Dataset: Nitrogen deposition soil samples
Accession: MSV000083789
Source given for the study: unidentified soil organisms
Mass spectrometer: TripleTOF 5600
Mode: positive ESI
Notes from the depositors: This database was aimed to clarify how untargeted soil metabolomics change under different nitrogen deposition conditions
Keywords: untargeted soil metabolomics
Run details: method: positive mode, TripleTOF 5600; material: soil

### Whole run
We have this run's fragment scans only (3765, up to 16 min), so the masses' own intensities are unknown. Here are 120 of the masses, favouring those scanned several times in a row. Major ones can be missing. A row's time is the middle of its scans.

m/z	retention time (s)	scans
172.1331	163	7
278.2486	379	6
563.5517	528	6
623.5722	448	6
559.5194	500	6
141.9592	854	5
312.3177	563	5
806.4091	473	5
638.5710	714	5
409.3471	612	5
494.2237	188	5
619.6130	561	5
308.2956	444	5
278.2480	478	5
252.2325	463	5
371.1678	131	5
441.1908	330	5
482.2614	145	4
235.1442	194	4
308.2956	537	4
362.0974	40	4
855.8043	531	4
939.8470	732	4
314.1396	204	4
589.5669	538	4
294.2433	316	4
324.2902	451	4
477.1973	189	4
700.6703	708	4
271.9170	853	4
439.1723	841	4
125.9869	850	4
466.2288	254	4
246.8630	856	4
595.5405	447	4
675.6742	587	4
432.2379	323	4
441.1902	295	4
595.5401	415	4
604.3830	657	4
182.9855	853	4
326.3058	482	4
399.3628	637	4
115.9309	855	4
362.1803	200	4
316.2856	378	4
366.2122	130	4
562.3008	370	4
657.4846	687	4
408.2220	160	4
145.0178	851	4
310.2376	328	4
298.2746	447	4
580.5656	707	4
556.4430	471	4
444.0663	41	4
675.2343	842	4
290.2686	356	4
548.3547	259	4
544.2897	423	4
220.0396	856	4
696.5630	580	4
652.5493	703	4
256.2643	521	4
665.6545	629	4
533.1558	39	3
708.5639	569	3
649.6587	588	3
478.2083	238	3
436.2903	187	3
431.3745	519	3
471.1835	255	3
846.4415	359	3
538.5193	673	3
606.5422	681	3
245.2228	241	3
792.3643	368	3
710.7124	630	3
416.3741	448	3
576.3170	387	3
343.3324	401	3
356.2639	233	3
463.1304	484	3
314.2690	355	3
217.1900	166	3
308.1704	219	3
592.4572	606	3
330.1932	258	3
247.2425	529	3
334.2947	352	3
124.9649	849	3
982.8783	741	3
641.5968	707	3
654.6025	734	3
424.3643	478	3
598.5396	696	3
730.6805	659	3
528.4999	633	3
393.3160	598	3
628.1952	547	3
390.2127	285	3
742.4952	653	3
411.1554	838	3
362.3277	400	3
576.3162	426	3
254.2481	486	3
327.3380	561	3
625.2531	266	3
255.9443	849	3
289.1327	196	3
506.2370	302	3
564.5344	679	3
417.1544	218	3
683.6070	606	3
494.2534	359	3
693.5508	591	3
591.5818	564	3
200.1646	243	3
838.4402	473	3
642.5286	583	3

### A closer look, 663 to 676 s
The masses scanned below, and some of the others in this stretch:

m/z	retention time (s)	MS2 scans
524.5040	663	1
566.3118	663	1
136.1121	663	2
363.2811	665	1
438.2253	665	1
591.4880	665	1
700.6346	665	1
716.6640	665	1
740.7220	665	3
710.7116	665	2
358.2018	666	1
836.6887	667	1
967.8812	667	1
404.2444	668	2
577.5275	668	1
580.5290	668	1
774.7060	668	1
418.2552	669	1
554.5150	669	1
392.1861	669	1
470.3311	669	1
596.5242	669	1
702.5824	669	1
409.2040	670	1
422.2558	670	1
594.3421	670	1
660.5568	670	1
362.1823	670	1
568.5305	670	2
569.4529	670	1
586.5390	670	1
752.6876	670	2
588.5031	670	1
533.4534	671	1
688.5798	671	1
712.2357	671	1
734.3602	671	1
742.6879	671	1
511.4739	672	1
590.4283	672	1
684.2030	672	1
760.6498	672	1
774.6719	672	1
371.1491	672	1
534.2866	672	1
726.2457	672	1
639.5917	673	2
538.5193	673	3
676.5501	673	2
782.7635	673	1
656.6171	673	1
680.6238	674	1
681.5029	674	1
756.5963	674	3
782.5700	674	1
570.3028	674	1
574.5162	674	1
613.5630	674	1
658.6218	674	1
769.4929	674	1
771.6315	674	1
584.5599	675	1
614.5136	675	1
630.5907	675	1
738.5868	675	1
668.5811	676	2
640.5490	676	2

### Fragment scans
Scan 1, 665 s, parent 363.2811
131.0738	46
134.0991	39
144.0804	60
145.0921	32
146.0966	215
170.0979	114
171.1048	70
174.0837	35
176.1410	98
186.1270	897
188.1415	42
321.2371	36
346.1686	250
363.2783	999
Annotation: [M+H]+ of C25H34N2; best candidate, uncertain: Bis(2,6-diisopropylphenyl)carbodiimide, CC(C)c1cccc(C(C)C)c1N=C=Nc1c(C(C)C)cccc1C(C)C. A better scan would help confirm this.
Possible structures for C25H34N2 [M+H]+ (probability): Bis(2,6-diisopropylphenyl)carbodiimide, CC(C)c1cccc(C(C)C)c1N=C=Nc1c(C(C)C)cccc1C(C)C 0.64 | N,N'-bis[2,3-di(propan-2-yl)phenyl]methanediimine, CC(C)c1cccc(N=C=Nc2cccc(C(C)C)c2C(C)C)c1C(C)C 0.05 | N,N'-bis[2,4-di(propan-2-yl)phenyl]methanediimine, CC(C)c1ccc(N=C=Nc2ccc(C(C)C)cc2C(C)C)c(C(C)C)c1 0.04 | something else 0.27
Fragment ions: 144.0804 C10H10N+ | 146.0966 C10H12N+ | 170.0979 C12H12N+ | 186.1270 C13H16N+ | 363.2783 C25H35N2+ precursor

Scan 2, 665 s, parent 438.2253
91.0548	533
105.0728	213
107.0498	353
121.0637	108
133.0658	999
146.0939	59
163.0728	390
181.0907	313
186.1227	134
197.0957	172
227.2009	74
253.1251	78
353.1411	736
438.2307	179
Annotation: Tentative composition C26H32NO5+.
Fragment ions: 91.0548 C7H7+ | 107.0498 C7H7O+ | 121.0637 C8H9O+ | 133.0658 C9H9O+ | 197.0957 C14H13O+ | 253.1251 C17H17O2+ | 353.1411 C21H21O5+ (loss of C5H11N) | 438.2307 C26H32NO5+ precursor

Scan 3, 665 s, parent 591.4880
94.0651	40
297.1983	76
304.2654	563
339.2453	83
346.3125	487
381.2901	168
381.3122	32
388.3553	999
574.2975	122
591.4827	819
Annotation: Candidate ion formulas, none certain: C39H63N2O2+ 0.31.

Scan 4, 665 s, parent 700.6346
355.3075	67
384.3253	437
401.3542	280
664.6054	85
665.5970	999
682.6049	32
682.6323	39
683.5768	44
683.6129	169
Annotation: Tentative composition C44H82N3O3+.
Fragment ions: 401.3542 C26H45N2O+ | 665.5970 C44H77N2O2+ (loss of H2O + NH3) | 683.6129 C44H79N2O3+ (loss of NH3)

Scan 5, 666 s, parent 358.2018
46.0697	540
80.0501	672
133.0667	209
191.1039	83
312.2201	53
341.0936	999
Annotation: Tentative composition C21H28NO4+. Some main peaks are unassigned, so the spectrum may be mixed.

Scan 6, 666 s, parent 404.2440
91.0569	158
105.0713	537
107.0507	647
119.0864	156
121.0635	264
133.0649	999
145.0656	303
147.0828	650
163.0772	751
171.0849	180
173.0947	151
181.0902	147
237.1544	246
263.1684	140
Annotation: Ion C23H34NO5+, likely [M+H]+ of C23H33NO5; structure open.
Fragment ions: 105.0713 C8H9+ | 107.0507 C7H7O+ | 119.0864 C9H11+ | 121.0635 C8H9O+ | 133.0649 C9H9O+ | 145.0656 C10H9O+ | 163.0772 C10H11O2+ | 173.0947 C12H13O+

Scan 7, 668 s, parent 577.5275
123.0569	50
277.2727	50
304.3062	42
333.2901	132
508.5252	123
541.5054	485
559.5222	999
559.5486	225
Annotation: Precursor loses 2 H2O to 541.5054. Candidate ion formulas, none certain: C36H69N2O3+ 0.12.

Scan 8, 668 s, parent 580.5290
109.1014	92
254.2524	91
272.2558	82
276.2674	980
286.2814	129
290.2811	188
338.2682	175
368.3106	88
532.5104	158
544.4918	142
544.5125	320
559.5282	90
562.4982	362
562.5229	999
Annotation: Tentative composition C36H70NO4+.
Fragment ions: 109.1014 C8H13+ | 276.2674 C19H34N+ | 338.2682 C20H36NO3+ | 532.5104 C35H66NO2+ (loss of CH4O2) | 544.5125 C36H66NO2+ (loss of 2 H2O) | 562.5229 C36H68NO3+ (loss of H2O)

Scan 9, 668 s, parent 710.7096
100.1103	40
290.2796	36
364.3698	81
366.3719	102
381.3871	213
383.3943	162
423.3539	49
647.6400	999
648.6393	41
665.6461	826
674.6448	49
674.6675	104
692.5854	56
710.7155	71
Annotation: Candidate ion formulas, none certain: C45H92NO4+ 0.16.

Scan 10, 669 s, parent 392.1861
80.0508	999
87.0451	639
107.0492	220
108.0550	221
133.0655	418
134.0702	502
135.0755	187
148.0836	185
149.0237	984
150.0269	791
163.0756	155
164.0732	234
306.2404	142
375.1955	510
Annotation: Fragments with one fitting formula: 87.0451 C4H7O2+, 80.0508 C5H6N+. Candidate ion formulas, none certain: C16H30N3O6S+ 0.09.

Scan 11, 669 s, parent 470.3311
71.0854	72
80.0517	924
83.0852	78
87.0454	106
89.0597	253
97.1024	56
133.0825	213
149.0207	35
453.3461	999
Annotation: Fragments with one fitting formula: 97.1024 C7H13+, 89.0597 C4H9O2+, 87.0454 C4H7O2+, 83.0852 C6H11+, 71.0854 C5H11+.

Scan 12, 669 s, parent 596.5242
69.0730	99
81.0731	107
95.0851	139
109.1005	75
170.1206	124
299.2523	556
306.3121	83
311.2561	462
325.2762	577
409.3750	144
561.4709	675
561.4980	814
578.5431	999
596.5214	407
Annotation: Composition C36H70NO5+; not identified further.

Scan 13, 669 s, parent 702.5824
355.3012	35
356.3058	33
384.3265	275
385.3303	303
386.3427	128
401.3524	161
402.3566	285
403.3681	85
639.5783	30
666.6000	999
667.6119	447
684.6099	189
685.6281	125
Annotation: Composition C42H81KNO4+; not identified further. This ion alone may not settle the call. Some main peaks are unassigned, so the spectrum may be mixed.

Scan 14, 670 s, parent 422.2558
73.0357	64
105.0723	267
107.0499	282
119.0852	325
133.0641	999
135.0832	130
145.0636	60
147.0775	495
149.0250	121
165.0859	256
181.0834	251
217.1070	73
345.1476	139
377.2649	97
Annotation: Tentative composition C23H36NO6+. This ion alone may not settle the call.
Fragment ions: 107.0499 C7H7O+ | 119.0852 C9H11+ | 133.0641 C9H9O+ | 145.0636 C10H9O+ | 149.0250 C8H5O3+ | 217.1070 C10H17O5+

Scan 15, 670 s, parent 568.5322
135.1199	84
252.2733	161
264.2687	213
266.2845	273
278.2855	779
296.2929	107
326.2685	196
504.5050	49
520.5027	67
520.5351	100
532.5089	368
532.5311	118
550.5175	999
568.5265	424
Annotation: A weak lead: Cer 35:1;O3, C35H69NO4, [M+H]+.
Fragment ions: 264.2687 C18H34N+ | 266.2845 C18H36N+ | 278.2855 C19H36N+ | 296.2929 C19H38NO+ | 326.2685 C19H36NO3+ | 532.5089 C35H66NO2+ (loss of 2 H2O) | 550.5175 C35H68NO3+ (loss of H2O) | 568.5265 C35H70NO4+ precursor

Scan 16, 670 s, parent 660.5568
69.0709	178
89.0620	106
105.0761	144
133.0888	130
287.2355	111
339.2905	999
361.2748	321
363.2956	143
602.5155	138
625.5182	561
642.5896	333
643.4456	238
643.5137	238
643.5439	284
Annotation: Composition C41H74NO5+; not identified further.
Fragment ions: 69.0709 C5H9+ | 287.2355 C20H31O+ | 339.2905 C21H39O3+ | 361.2748 C23H37O3+ | 602.5155 C38H68NO4+ (loss of C3H6O) | 625.5182 C41H69O4+ (loss of H2O + NH3)

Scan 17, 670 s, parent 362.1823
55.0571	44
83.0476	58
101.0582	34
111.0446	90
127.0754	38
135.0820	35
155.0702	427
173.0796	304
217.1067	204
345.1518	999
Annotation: [M+NH4]+ of C16H24O8; best candidate, uncertain: 1,4,11,14-tetraoxacycloicosane-5,10,15,20-tetrone, O=C1CCCCC(=O)OCCOC(=O)CCCCC(=O)OCCO1. Class: Carboxylic acids and derivatives.
Possible structures for C16H24O8 [M+NH4]+ (probability): 1,4,11,14-tetraoxacycloicosane-5,10,15,20-tetrone, O=C1CCCCC(=O)OCCOC(=O)CCCCC(=O)OCCO1 0.54 | 1,6,11,16-tetraoxacycloicosane-2,5,12,15-tetrone, O=C1CCC(=O)OCCCCOC(=O)CCC(=O)OCCCCO1 0.03 | something else 0.43
Fragment ions: 111.0446 C6H7O2+ | 155.0702 C8H11O3+ | 173.0796 C8H13O4+ | 217.1067 C10H17O5+ | 345.1518 C16H25O8+ (loss of NH3)

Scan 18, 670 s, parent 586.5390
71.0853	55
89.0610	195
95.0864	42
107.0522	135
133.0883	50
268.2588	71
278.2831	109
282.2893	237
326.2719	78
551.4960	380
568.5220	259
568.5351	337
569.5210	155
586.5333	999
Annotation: Fragments with one fitting formula: 95.0864 C7H11+, 89.0610 C4H9O2+, 71.0853 C5H11+.

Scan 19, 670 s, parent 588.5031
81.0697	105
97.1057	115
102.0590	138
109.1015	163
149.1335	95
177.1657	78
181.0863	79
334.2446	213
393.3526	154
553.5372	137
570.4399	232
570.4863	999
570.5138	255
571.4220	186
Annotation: Fragments with one fitting formula: 149.1335 C11H17+, 109.1015 C8H13+.

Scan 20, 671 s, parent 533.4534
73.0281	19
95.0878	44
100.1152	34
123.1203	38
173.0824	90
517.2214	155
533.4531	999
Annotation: Tentative composition C32H62NaO4+. This ion alone may not settle the call.

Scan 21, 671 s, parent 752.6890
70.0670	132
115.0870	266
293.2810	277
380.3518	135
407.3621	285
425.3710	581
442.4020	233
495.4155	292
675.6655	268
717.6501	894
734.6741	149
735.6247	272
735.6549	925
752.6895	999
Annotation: Tentative composition C45H90N3O5+.
Possible structures for C45H86N2O5 [M+NH4]+ (probability): CCCCCCCCC=CCCCCCCCCCC(=O)OC(CCCCCCCCCCC)CCCCCCCC(=O)NC(CCCN)C(=O)O 0.21 | CCCCCCCCC=CCCCCCCCCCC(=O)OC(CCCCCCCCCCCCCCCCC)CC(=O)NC(CCCN)C(=O)O (in silico) 0.04 | something else 0.75
Fragment ions: 115.0870 C5H11N2O+ | 380.3518 C24H46NO2+ | 407.3621 C25H47N2O2+ | 425.3710 C25H49N2O3+ | 442.4020 C25H52N3O3+ | 495.4155 C29H55N2O4+ | 717.6501 C45H85N2O4+ (loss of H2O + NH3) | 734.6741 C45H88N3O4+ (loss of H2O) | 735.6549 C45H87N2O5+ (loss of NH3) | 752.6895 C45H90N3O5+ precursor

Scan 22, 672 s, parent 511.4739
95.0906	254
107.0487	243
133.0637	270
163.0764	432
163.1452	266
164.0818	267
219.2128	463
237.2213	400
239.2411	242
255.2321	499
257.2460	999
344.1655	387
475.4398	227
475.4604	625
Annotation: Tentative composition C32H63O4+.

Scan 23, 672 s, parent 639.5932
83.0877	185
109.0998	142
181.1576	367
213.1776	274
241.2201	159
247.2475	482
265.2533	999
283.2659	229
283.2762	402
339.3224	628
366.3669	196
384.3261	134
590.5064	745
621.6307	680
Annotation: Tentative composition C40H79O5+.

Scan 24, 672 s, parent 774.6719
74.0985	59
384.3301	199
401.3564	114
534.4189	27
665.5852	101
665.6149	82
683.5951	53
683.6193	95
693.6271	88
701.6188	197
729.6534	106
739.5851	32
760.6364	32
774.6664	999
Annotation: Tentative composition C50H89NNaO3+. This ion alone may not settle the call.
Fragment ions: 384.3301 C26H42NO+ | 729.6534 C49H86NaO2+ (loss of CH3NO) | 774.6664 C50H89NNaO3+ precursor

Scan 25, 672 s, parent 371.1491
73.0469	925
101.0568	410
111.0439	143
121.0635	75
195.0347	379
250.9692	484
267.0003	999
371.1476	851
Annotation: Likely siloxane background ion.

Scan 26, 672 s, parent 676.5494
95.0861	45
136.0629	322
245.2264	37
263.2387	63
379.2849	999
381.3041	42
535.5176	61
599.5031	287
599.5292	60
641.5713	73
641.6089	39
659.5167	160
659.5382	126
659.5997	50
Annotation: Tentative composition C41H74NO6+.
Fragment ions: 95.0861 C7H11+ | 263.2387 C18H31O+ | 379.2849 C23H39O4+ | 381.3041 C23H41O4+ | 599.5031 C39H67O4+ (loss of C2H7NO2) | 599.5292 C36H71O6+ (loss of C5H3N)

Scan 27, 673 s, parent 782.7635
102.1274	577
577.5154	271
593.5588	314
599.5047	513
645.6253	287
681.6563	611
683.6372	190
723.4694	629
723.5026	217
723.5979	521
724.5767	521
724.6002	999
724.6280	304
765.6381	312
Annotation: Fragments with one fitting formula: 102.1274 C6H16N+.

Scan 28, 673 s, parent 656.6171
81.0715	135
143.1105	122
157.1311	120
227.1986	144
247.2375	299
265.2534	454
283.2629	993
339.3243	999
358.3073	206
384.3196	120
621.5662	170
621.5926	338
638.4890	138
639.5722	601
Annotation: Tentative composition C40H82NO5+. This ion alone may not settle the call.
Fragment ions: 81.0715 C6H9+ | 265.2534 C18H33O+ | 283.2629 C18H35O2+ | 339.3243 C22H43O2+

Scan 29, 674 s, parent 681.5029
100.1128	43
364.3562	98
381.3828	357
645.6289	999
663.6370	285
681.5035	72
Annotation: Composition C41H70NaO6+; not identified further. This ion alone may not settle the call. Some main peaks are unassigned, so the spectrum may be mixed.

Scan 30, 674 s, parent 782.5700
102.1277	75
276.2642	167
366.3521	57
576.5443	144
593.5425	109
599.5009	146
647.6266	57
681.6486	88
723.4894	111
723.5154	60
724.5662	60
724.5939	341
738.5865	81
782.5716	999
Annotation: Tentative composition C42H82NNaO8P+. The call may need more than this one scan.
Fragment ions: 102.1277 C6H16N+ | 276.2642 C17H35NNa+ | 723.4894 C39H73NaO8P+ (loss of C3H9N) | 782.5716 C42H82NNaO8P+ precursor

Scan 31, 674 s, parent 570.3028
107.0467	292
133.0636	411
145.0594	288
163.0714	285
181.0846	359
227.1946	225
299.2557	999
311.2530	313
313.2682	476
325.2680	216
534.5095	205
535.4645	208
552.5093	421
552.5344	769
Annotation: Fragments with one fitting formula: 145.0594 C5H9N2O3+.

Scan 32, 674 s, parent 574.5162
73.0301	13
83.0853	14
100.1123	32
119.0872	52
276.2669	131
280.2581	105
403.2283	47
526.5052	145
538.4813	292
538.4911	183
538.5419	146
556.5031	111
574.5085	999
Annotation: Precursor loses H2O to 556.5031, HCl to 538.5419. Fragments with one fitting formula: 100.1123 C6H14N+.

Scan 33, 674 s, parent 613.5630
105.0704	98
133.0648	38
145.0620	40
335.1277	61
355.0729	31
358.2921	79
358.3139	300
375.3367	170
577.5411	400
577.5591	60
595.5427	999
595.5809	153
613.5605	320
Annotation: Tentative composition C40H73N2O2+. This ion alone may not settle the call.

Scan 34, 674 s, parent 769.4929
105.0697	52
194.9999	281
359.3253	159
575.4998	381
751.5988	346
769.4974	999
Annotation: Tentative composition C40H75NaO10P+.
Fragment ions: 105.0697 C8H9+ | 769.4974 C40H75NaO10P+ precursor

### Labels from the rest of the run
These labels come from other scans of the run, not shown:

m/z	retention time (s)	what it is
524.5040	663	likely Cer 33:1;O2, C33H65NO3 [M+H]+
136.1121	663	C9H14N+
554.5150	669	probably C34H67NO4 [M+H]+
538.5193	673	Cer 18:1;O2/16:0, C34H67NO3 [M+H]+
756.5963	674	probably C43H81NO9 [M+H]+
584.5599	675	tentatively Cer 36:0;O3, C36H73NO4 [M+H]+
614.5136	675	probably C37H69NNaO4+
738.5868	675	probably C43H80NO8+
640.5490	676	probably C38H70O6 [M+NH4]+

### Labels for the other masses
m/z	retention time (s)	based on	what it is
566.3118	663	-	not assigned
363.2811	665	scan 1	tentatively Bis(2,6-diisopropylphenyl)carbodiimide, C25H34N2 [M+H]+, usually a lab contaminant
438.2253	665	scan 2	tentatively C26H32NO5+
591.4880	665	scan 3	not assigned
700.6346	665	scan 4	tentatively C44H82N3O3+
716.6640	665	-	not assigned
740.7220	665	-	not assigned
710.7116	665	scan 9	not assigned
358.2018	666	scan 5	tentatively C21H28NO4+ (the spectrum may be mixed)
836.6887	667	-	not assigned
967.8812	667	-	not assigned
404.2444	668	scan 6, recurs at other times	probably C23H33NO5 [M+H]+ (perhaps background, or a peak's tail)
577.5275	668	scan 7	not assigned
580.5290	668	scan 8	tentatively C36H70NO4+
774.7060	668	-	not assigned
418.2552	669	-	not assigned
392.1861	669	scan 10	not assigned
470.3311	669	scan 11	not assigned
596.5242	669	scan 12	probably C36H70NO5+
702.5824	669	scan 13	probably C42H81KNO4+ (the spectrum may be mixed)
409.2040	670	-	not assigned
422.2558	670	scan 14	tentatively C23H36NO6+
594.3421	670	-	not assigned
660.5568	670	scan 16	C41H74NO5+
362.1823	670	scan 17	tentatively 1,4,11,14-tetraoxacycloicosane-5,10,15,20-tetrone, C16H24O8 [M+NH4]+, usually a lab contaminant
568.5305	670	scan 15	tentatively Cer 35:1;O3, C35H69NO4 [M+H]+
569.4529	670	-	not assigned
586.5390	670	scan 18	not assigned
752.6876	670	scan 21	tentatively C45H90N3O5+
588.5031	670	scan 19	not assigned
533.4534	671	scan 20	tentatively C32H62NaO4+
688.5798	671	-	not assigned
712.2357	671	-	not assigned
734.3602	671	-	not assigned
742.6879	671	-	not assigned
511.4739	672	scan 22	tentatively C32H63O4+
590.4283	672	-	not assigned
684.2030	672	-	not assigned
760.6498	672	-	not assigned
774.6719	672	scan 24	tentatively C50H89NNaO3+
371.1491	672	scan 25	probably a siloxane background ion
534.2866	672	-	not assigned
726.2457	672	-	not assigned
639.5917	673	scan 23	tentatively C40H79O5+
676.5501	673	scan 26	tentatively C41H74NO6+
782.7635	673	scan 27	not assigned
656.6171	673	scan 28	tentatively C40H82NO5+
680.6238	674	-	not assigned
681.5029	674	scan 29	probably C41H70NaO6+ (the spectrum may be mixed)
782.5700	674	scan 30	tentatively C42H82NNaO8P+
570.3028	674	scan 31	not assigned
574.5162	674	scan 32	not assigned
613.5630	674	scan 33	tentatively C40H73N2O2+
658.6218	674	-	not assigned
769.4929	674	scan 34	tentatively C40H75NaO10P+
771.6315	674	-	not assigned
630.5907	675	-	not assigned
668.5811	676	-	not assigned